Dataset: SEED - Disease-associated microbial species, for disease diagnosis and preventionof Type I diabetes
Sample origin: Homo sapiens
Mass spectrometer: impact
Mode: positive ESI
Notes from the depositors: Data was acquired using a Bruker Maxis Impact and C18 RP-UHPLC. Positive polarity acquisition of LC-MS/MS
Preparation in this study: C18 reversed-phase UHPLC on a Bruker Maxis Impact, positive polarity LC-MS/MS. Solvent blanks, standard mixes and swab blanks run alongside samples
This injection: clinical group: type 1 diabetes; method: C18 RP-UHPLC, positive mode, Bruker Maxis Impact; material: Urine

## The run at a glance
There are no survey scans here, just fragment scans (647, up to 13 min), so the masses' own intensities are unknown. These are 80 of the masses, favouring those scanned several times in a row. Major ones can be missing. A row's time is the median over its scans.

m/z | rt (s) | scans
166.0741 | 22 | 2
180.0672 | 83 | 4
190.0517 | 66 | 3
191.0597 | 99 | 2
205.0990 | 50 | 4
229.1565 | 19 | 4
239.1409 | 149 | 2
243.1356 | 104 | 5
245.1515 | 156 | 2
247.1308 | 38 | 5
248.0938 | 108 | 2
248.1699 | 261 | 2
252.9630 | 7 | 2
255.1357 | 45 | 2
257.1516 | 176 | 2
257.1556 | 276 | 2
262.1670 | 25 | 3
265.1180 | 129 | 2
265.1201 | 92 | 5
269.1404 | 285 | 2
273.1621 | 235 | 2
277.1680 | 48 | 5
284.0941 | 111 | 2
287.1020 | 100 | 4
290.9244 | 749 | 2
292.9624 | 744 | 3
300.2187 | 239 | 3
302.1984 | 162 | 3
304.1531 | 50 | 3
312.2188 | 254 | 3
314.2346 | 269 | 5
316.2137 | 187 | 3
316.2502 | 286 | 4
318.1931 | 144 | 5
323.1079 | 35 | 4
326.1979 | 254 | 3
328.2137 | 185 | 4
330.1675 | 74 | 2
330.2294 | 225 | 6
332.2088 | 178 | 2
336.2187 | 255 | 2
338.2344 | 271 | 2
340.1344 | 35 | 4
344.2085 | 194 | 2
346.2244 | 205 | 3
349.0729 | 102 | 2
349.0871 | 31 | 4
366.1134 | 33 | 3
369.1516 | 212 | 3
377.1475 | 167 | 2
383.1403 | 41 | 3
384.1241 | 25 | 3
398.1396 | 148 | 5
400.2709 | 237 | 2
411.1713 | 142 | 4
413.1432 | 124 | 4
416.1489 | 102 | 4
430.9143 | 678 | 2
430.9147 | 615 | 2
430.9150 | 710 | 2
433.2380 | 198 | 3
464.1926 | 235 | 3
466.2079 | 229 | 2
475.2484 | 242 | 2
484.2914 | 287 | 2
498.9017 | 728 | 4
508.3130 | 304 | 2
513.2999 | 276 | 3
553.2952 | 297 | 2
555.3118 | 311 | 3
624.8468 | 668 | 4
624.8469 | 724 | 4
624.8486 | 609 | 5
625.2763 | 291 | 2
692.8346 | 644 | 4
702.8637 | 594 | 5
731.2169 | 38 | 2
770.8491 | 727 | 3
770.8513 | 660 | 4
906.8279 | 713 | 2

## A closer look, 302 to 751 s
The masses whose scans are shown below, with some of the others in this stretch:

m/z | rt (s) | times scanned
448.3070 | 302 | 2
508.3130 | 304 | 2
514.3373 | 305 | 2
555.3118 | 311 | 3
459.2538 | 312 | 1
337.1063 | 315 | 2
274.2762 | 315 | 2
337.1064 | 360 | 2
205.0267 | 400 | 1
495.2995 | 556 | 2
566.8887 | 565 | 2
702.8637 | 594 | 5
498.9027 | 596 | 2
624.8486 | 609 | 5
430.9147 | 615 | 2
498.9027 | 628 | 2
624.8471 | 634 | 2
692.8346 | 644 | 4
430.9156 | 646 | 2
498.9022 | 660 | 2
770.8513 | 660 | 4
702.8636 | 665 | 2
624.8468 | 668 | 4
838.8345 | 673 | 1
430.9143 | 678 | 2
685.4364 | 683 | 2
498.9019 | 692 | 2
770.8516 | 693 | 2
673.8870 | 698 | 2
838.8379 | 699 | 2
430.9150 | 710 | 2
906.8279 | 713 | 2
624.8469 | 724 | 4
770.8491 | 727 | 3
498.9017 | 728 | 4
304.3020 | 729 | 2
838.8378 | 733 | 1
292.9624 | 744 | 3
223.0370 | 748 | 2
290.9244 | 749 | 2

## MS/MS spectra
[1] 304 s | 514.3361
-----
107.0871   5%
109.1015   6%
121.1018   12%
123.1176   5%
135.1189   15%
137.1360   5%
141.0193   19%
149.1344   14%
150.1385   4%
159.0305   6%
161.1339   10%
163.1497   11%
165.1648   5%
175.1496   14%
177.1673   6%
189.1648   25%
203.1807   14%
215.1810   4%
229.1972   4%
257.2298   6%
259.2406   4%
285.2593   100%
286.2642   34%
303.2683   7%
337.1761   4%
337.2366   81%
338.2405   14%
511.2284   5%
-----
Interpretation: Small ions: 163.1497 C12H19+, 161.1339 C12H17+, 149.1344 C11H17+, 135.1189 C10H15+, 123.1176 C9H15+, 121.1018 C9H13+, 107.0871 C8H11+.

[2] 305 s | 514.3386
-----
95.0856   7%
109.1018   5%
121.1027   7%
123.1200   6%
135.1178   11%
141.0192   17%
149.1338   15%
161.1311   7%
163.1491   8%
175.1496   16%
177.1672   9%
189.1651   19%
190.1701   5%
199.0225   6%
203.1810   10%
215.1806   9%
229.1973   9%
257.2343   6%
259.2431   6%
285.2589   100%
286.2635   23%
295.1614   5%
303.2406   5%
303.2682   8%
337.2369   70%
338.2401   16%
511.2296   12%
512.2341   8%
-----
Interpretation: [M+NH4]+ of C27H44O8; a weak lead is Pregnanediol glucuronide, CC(O)C1CCC2C3CCC4CC(OC5OC(C(=O)O)C(O)C(O)C5O)CCC4(C)C3CCC12C or something close to it. Estimated probability 0.54.
Assigned peaks: 95.0856: C7H11+ | 109.1018: C8H13+ | 121.1027: C9H13+ | 135.1178: C10H15+ | 141.0192: C6H5O4+ | 149.1338: C11H17+ | 163.1491: C12H19+ | 175.1496: C13H19+ | 189.1651: C14H21+ | 203.1810: C15H23+ | 215.1806: C16H23+ | 229.1973: C17H25+ | 259.2431: C19H31+ | 285.2589: C21H33+

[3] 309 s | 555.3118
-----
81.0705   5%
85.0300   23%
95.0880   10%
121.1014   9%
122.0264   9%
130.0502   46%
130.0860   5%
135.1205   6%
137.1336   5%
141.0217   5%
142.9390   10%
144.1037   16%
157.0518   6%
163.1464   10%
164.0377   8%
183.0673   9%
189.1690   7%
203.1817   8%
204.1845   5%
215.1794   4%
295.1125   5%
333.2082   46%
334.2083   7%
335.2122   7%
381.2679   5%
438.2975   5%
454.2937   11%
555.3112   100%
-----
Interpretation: Small ions: 144.1037 C7H14NO2+, 137.1336 C10H17+, 85.0300 C4H5O2+, 81.0705 C6H9+.

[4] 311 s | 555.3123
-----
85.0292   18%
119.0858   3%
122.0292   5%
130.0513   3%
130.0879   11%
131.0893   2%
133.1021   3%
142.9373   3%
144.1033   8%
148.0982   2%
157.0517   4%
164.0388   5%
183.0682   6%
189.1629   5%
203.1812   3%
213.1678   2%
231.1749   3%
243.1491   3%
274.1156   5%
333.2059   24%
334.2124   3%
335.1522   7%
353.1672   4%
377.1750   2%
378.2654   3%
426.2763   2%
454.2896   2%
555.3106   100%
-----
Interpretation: Small ions: 148.0982 C6H14NO3+, 133.1021 C10H13+, 130.0879 C6H12NO2+, 130.0513 C5H8NO3+, 85.0292 C4H5O2+.

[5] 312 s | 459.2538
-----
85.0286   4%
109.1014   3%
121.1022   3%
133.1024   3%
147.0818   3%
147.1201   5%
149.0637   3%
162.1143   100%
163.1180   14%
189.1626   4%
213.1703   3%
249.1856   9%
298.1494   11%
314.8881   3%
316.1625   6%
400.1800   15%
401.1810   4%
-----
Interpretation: Losses from the precursor: C3H9N to 400.1800. Small ions: 162.1143 C7H16NO3+.

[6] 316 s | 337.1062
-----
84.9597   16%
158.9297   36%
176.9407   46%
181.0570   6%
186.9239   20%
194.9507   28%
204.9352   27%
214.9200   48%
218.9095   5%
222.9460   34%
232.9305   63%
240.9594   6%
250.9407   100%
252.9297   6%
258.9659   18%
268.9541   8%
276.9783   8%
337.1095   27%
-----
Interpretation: Ion formula probably C18H18NaO5+. This ion alone may not settle the call. Some main peaks are unassigned, so the spectrum may be mixed.

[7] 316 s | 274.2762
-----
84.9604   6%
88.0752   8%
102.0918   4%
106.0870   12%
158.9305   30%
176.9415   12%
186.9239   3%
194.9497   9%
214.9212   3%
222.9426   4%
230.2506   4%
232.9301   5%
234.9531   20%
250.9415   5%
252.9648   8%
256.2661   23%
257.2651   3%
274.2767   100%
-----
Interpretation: The ion is C16H36NO2+.

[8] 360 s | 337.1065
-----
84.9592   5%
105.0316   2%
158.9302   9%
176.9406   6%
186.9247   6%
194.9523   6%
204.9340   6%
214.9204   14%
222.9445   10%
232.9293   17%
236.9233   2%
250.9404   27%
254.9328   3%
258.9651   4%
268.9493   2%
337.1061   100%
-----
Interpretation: Ion formula probably C18H18NaO5+. A better scan would help confirm this.

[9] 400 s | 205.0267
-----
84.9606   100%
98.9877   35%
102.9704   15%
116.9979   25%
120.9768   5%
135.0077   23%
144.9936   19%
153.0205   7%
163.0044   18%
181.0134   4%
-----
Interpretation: Candidate ion formulas, none certain: C4H10N2NaO4S+ 0.08.

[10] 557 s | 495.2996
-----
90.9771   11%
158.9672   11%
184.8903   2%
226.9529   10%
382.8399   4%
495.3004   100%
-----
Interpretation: Ion formula probably C29H45NaO3P+. This ion alone may not settle the call.

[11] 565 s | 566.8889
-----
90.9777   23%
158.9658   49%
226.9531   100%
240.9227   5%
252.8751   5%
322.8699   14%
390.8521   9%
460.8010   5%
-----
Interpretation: Reads as salt cluster ion. Estimated probability 0.80.

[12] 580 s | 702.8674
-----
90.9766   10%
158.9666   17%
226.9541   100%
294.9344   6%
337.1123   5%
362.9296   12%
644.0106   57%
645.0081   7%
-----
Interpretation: Reads as salt cluster ion. A better scan would help confirm this. Estimated probability 0.78.

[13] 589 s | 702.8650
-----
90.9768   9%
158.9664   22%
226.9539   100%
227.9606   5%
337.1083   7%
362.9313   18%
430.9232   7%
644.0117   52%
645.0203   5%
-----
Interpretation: Reads as salt cluster ion. A better scan would help confirm this. Estimated probability 0.80.

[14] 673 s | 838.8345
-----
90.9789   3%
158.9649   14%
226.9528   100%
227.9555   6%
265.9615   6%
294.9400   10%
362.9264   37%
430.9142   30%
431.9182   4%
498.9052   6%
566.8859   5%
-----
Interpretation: Reads as salt cluster ion. Estimated probability 0.76.

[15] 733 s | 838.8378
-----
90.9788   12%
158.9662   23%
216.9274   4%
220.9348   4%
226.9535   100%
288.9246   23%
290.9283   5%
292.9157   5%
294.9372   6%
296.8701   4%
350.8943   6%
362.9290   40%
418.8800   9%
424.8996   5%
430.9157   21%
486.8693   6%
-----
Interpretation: Reads as salt cluster ion. A better scan would help confirm this. Estimated probability 0.81.

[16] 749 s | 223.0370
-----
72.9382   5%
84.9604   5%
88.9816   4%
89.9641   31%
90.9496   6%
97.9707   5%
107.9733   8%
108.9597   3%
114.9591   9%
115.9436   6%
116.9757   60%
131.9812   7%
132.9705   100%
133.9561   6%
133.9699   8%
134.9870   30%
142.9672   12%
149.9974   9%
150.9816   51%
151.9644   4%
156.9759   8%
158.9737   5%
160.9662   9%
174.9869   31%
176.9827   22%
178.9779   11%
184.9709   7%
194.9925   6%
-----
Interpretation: Reads as inorganic or metal-containing ion. Estimated probability 0.80.

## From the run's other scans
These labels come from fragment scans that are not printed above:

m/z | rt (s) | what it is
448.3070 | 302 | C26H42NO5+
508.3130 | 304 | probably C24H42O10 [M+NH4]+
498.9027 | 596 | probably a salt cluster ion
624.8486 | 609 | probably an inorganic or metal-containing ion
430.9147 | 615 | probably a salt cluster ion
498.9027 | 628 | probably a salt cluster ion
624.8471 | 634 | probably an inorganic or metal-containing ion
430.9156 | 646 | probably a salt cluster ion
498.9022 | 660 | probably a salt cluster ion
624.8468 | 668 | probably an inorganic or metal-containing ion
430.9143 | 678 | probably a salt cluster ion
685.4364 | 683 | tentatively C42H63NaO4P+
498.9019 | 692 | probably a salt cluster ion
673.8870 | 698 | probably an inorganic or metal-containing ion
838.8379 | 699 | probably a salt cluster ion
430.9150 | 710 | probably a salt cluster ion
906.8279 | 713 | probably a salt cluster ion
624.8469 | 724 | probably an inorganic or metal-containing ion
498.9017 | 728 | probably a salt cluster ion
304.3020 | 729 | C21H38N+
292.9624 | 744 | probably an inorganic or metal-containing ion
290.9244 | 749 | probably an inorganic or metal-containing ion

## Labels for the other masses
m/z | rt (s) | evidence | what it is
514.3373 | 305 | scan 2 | tentatively Pregnanediol glucuronide or an isomer, C27H44O8 [M+NH4]+
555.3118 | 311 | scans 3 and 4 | unassigned
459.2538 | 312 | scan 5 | unassigned
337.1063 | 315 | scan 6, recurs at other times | tentatively C18H18NaO5+ (the spectrum may be mixed) (perhaps background, or a peak's tail)
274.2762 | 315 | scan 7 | probably C16H36NO2+
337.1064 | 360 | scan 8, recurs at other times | tentatively C18H18NaO5+ (perhaps background, or a peak's tail)
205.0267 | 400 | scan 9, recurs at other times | unassigned (perhaps background, or a peak's tail)
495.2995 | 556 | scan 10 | tentatively C29H45NaO3P+
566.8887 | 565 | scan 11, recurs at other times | probably a salt cluster ion (perhaps background, or a peak's tail)
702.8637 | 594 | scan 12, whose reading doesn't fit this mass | unassigned
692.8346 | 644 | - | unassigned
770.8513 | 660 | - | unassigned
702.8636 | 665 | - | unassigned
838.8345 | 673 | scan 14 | probably a salt cluster ion
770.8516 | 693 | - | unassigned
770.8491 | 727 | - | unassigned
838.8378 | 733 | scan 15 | probably a salt cluster ion
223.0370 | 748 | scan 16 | probably an inorganic or metal-containing ion